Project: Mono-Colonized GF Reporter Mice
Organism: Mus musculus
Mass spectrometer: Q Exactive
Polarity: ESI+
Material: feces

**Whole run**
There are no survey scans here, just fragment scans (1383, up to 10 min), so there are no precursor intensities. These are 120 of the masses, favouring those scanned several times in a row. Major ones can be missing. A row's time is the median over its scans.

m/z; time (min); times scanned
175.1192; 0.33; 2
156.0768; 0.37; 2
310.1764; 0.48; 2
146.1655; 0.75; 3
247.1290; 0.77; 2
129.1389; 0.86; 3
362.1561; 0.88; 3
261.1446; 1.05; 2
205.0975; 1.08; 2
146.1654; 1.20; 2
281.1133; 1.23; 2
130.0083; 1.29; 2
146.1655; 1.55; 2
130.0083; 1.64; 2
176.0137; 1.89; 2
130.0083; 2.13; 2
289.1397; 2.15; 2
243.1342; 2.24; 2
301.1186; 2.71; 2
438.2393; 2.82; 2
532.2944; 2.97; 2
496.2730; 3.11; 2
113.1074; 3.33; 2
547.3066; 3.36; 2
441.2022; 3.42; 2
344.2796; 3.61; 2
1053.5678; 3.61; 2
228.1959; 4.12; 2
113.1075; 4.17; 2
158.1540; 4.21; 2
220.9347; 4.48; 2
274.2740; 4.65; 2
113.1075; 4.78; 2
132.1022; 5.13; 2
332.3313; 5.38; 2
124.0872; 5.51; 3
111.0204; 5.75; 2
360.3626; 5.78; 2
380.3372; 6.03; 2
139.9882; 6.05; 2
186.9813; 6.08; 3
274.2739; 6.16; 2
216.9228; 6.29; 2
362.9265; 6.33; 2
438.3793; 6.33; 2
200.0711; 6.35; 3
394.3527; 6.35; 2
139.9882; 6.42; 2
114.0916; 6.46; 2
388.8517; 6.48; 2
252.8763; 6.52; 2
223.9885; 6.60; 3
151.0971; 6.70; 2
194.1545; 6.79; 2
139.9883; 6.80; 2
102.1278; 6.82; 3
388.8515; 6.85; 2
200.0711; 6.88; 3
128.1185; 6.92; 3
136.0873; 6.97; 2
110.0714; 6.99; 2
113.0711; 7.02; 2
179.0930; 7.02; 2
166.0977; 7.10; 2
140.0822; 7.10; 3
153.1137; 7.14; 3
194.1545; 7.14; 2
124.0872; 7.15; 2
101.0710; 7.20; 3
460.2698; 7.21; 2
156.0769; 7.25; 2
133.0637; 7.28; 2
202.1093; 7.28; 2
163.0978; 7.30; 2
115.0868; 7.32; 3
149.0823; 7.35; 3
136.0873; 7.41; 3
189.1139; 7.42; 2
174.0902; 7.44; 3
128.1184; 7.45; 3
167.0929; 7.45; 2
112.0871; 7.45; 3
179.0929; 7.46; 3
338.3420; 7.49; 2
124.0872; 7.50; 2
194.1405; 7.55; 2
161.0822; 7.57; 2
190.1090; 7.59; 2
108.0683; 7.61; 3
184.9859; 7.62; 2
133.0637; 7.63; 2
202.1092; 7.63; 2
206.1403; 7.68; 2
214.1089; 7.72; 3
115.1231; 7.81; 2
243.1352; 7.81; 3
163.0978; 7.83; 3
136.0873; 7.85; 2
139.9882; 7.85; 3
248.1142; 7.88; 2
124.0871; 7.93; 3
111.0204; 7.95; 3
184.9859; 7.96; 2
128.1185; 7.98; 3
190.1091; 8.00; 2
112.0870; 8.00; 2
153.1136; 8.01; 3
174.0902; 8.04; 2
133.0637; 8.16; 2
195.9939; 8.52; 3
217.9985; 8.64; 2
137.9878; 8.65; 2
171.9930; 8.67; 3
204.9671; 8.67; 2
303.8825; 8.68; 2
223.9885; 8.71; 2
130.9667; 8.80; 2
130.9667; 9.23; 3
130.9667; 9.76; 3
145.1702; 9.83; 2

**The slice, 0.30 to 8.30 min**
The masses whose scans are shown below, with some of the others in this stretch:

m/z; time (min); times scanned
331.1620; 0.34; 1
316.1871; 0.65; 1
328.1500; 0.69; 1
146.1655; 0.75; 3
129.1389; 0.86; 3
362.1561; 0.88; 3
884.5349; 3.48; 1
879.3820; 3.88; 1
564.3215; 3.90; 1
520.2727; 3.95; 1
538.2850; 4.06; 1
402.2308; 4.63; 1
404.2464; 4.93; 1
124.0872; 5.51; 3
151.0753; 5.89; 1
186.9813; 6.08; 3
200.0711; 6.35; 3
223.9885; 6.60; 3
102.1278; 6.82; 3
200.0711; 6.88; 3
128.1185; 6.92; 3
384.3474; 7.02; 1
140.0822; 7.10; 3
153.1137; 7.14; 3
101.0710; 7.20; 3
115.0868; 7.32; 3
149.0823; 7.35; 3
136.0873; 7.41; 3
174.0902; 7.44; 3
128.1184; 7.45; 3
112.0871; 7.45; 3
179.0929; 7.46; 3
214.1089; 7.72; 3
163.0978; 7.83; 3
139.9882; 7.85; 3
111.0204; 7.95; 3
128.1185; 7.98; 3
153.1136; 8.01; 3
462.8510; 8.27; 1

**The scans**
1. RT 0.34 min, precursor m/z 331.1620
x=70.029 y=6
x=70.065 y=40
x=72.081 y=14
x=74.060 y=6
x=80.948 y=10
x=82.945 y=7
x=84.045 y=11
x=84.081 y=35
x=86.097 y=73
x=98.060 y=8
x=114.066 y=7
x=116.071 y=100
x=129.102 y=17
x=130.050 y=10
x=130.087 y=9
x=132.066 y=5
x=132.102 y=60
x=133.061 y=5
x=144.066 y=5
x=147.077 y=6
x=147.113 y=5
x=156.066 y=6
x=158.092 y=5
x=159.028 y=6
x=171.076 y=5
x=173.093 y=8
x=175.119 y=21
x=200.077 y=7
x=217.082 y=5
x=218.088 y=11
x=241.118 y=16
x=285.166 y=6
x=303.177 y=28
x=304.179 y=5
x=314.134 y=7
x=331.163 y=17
Likely formula C13H22N4O6 ([M+H]+, ion C13H23N4O6+).
Assigned peaks: 70.029 C3H4NO+; 70.065 C4H8N+; 72.081 C4H10N+; 74.060 C3H8NO+; 84.045 C4H6NO+; 84.081 C5H10N+; 86.097 C5H12N+; 98.060 C5H8NO+; 114.066 C4H8N3O+; 116.071 C5H10NO2+; 129.102 C6H13N2O+; 130.050 C5H8NO3+; 130.087 C6H12NO2+; 132.066 C5H10NO3+; 132.102 C6H14NO2+; 133.061 C4H9N2O3+; 144.066 C6H10NO3+; 147.077 C5H11N2O3+; 147.113 C6H15N2O2+; 156.066 C7H10NO3+; 158.092 C6H12N3O2+; 171.076 C7H11N2O3+; 173.093 C7H13N2O3+; 175.119 C6H15N4O2+; 217.082 C8H13N2O5+; 241.118 C11H17N2O4+; 314.134 C13H20N3O6+; 331.163 C13H23N4O6+ (precursor)

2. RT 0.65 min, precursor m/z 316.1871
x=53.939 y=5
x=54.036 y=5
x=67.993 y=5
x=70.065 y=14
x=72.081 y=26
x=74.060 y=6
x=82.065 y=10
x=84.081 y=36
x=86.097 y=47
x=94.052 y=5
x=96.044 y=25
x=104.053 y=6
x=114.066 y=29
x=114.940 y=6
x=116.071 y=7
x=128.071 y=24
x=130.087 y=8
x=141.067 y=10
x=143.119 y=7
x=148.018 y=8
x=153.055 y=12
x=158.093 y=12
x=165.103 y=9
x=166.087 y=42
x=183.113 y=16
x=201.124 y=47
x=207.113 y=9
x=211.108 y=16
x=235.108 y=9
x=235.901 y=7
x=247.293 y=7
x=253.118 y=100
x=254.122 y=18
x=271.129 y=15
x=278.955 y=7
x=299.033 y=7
Likely formula C14H25N3O5 ([M+H]+, ion C14H26N3O5+). This scan alone may not settle the call.
Assigned peaks: 70.065 C4H8N+; 72.081 C4H10N+; 74.060 C3H8NO+; 82.065 C5H8N+; 84.081 C5H10N+; 86.097 C5H12N+; 96.044 C5H6NO+; 114.066 C4H8N3O+; 128.071 C6H10NO2+; 130.087 C6H12NO2+; 141.067 C6H9N2O2+; 143.119 C7H15N2O+; 153.055 C8H9O3+; 158.093 C6H12N3O2+; 165.103 C9H13N2O+; 166.087 C9H12NO2+; 183.113 C9H15N2O2+; 201.124 C9H17N2O3+; 207.113 C11H15N2O2+; 211.108 C10H15N2O3+; 235.108 C12H15N2O3+; 253.118 C12H17N2O4+; 271.129 C12H19N2O5+

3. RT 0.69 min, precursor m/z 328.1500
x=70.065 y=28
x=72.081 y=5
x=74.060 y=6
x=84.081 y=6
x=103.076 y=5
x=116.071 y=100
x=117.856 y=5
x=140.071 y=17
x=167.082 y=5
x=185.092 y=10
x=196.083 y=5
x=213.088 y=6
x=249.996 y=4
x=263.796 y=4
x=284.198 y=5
Likely formula C14H21N3O6 ([M+H]+, ion C14H22N3O6+).
Assigned peaks: 70.065 C4H8N+; 72.081 C4H10N+; 74.060 C3H8NO+; 84.081 C5H10N+; 103.076 C5H11O2+; 116.071 C5H10NO2+; 140.071 C7H10NO2+; 167.082 C8H11N2O2+; 185.092 C8H13N2O3+; 196.083 C6H14NO6+; 213.088 C9H13N2O4+
Structure candidates, most likely first: 16% CC(O)C(NC(=O)C1CCC(=O)N1)C(=O)N1CCCC1C(=O)O as [M+H]+ (in silico); 5% Glu-Thr-Pro, CC(O)C(NC(=O)C(N)CCC(=O)O)C(=O)N1CCCC1C(=O)O as [M+H-H2O]+; 79% none of these

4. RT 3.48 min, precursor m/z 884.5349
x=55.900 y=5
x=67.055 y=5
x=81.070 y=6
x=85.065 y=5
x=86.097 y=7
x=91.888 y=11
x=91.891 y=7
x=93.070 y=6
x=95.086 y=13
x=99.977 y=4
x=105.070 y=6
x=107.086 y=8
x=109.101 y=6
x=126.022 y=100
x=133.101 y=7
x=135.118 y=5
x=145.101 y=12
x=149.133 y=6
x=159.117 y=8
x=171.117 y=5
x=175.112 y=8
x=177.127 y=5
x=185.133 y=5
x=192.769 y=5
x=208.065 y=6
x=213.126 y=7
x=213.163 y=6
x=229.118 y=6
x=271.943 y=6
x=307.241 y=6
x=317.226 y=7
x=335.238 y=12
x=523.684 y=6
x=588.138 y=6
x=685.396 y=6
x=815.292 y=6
Fragments with one fitting formula: 159.117 C12H15+, 149.133 C11H17+, 145.101 C11H13+, 133.101 C10H13+, 109.101 C8H13+, 107.086 C8H11+, 105.070 C8H9+, 95.086 C7H11+, 93.070 C7H9+, 86.097 C5H12N+, 85.065 C5H9O+, 81.070 C6H9+. No confident formula. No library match.

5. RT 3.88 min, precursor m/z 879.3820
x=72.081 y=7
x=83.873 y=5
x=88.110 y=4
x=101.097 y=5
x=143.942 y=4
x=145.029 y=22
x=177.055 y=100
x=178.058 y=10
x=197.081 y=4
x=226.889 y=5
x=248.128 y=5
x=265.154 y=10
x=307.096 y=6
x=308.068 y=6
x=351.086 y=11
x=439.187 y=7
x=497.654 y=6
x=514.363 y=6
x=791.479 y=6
Likely formula C48H54N4O12 ([M+H]+, ion C48H55N4O12+). This scan alone may not settle the call.
Assigned peaks: 72.081 C4H10N+; 101.097 C6H13O+; 145.029 C9H5O2+; 177.055 C10H9O3+; 197.081 C10H13O4+; 248.128 C14H18NO3+; 265.154 C14H21N2O3+; 307.096 C19H15O4+; 439.187 C24H27N2O6+

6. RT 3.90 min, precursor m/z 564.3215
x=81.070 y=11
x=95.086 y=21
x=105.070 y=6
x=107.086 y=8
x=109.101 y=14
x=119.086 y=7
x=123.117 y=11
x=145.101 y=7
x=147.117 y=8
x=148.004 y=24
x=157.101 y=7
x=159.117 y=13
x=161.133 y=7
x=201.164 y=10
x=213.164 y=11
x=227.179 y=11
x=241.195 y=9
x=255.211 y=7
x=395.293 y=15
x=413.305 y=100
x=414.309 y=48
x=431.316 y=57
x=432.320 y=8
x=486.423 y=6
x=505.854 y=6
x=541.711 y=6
Likely formula C27H46O9S ([M+NH4]+, ion C27H50NO9S+).

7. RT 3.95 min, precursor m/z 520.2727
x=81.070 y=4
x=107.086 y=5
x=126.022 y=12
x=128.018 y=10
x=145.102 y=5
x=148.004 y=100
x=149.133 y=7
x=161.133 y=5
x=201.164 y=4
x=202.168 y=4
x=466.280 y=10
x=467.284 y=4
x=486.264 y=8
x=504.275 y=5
Tentative composition C26H43NNaO6S+. This scan alone may not settle the call.
Assigned peaks: 81.070 C6H9+; 107.086 C8H11+; 126.022 C2H8NO3S+; 145.102 C11H13+; 148.004 C2H7NNaO3S+; 149.133 C11H17+; 161.133 C12H17+; 201.164 C15H21+

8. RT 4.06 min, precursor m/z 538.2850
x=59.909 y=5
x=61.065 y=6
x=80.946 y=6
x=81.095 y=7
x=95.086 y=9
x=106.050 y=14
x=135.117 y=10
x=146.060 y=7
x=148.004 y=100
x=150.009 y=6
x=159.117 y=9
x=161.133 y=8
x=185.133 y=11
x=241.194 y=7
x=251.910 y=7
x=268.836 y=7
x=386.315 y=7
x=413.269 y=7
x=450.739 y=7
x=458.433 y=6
Fragments with one fitting formula: 161.133 C12H17+, 159.117 C12H15+, 135.117 C10H15+, 106.050 C3H8NO3+, 95.086 C7H11+, 61.065 C3H9O+. No confident formula. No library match.

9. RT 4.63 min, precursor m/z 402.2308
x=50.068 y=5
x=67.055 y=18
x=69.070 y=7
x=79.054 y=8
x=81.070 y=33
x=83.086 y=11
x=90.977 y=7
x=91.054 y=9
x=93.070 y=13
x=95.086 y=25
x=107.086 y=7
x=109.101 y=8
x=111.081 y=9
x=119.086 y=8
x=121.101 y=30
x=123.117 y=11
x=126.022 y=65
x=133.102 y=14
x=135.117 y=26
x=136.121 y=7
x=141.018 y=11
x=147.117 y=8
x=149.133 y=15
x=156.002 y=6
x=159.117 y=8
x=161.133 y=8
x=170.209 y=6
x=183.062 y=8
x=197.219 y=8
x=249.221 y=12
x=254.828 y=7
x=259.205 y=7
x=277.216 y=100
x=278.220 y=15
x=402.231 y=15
Tentatively the lipid FA 18:3;O amide of taurine (C20H35NO5S, [M+H]+).
Assigned peaks: 67.055 C5H7+; 69.070 C5H9+; 79.054 C6H7+; 81.070 C6H9+; 83.086 C6H11+; 91.054 C7H7+; 93.070 C7H9+; 95.086 C7H11+; 107.086 C8H11+; 109.101 C8H13+; 111.081 C7H11O+; 119.086 C9H11+; 121.101 C9H13+; 123.117 C9H15+; 126.022 C2H8NO3S+; 133.102 C10H13+; 135.117 C10H15+; 141.018 C6H5O4+; 147.117 C11H15+; 149.133 C11H17+; 159.117 C12H15+; 161.133 C12H17+; 249.221 C17H29O+; 259.205 C18H27O+; 277.216 C18H29O2+; 402.231 C20H36NO5S+ (precursor)

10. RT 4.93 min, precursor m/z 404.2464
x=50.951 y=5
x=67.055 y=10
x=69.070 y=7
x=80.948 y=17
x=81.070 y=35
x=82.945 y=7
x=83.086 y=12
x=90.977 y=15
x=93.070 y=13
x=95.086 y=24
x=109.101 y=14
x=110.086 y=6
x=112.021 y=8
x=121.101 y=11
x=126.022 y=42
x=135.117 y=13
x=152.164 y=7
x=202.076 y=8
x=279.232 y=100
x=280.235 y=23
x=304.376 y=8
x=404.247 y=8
Tentatively the lipid FA 18:2;O amide of taurine (C20H37NO5S, [M+H]+).
Assigned peaks: 67.055 C5H7+; 69.070 C5H9+; 81.070 C6H9+; 83.086 C6H11+; 93.070 C7H9+; 95.086 C7H11+; 109.101 C8H13+; 112.021 C5H6NS+; 121.101 C9H13+; 126.022 C2H8NO3S+; 135.117 C10H15+; 279.232 C18H31O2+; 404.247 C20H38NO5S+ (precursor)

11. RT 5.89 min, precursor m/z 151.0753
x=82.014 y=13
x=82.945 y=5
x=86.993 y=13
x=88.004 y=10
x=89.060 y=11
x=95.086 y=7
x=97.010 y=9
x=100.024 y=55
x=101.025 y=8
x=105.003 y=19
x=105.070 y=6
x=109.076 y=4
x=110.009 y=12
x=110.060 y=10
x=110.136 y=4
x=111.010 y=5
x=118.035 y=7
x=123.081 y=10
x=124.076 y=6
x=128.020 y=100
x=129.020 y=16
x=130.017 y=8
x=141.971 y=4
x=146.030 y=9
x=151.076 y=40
Tentative composition C9H11O2+. May be an in-source fragment. Some main peaks are unassigned, so the spectrum may be mixed.

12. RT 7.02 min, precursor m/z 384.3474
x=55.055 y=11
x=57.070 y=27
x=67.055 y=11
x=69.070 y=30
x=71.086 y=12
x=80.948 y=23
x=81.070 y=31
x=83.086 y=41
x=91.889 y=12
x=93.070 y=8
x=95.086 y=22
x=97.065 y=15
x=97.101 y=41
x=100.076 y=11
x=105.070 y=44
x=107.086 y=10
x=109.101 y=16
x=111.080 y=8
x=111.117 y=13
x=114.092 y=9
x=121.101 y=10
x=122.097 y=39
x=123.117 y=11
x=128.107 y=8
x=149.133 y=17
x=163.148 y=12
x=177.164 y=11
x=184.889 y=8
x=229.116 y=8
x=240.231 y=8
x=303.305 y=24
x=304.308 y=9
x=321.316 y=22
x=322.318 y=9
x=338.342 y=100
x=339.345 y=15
Likely formula C23H45NO3 ([M+H]+, ion C23H46NO3+). This scan alone may not settle the call.
Assigned peaks: 55.055 C4H7+; 57.070 C4H9+; 67.055 C5H7+; 69.070 C5H9+; 71.086 C5H11+; 81.070 C6H9+; 83.086 C6H11+; 93.070 C7H9+; 95.086 C7H11+; 97.065 C6H9O+; 97.101 C7H13+; 100.076 C5H10NO+; 105.070 C8H9+; 107.086 C8H11+; 109.101 C8H13+; 111.080 C7H11O+; 111.117 C8H15+; 114.092 C6H12NO+; 121.101 C9H13+; 122.097 C8H12N+; 123.117 C9H15+; 128.107 C7H14NO+; 149.133 C11H17+; 163.148 C12H19+; 177.164 C13H21+; 303.305 C22H39+; 321.316 C22H41O+; 338.342 C22H44NO+
Structure candidates for C23H45NO3 [M+H]+, most likely first: 16% 23-amino-23-oxotricosanoic acid, NC(=O)CCCCCCCCCCCCCCCCCCCCCC(=O)O; 84% none of these

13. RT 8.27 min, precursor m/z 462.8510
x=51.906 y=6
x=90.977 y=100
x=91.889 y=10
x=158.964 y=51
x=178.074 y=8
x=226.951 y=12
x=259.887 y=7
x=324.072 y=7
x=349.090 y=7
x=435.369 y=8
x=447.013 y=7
Likely salt cluster ion: C4H8O10Cl2Na6K+.

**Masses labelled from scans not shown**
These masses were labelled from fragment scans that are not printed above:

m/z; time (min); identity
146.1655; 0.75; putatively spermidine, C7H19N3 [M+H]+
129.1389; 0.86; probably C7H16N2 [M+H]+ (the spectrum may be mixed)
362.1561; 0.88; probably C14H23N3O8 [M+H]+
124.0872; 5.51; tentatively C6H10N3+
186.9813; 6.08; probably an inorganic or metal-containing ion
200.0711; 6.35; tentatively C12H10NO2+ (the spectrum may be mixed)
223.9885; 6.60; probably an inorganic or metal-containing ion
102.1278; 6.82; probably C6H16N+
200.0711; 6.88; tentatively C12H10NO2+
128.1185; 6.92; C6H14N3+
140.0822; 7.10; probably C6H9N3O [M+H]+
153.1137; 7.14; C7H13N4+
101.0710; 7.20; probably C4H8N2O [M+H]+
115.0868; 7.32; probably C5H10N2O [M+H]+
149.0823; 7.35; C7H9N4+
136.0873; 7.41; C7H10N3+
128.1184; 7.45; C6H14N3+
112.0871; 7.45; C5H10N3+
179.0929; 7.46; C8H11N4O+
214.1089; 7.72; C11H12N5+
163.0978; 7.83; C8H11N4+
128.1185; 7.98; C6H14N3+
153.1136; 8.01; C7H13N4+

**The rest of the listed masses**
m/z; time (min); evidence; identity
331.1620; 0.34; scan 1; probably C13H22N4O6 [M+H]+
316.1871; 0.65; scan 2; probably C14H25N3O5 [M+H]+
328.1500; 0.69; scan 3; probably C14H21N3O6 [M+H]+
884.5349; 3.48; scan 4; unassigned
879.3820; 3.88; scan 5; probably C48H54N4O12 [M+H]+
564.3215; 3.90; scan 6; probably C27H46O9S [M+NH4]+
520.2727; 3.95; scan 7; tentatively C26H43NNaO6S+
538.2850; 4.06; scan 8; unassigned
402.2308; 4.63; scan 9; tentatively FA 18:3;O amide of taurine, C20H35NO5S [M+H]+
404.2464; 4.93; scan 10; tentatively FA 18:2;O amide of taurine, C20H37NO5S [M+H]+
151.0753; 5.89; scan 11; tentatively C9H11O2+ (the spectrum may be mixed)
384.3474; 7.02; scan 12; probably C23H45NO3 [M+H]+
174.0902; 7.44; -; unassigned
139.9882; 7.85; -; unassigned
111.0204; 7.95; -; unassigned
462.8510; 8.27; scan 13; probably a salt cluster ion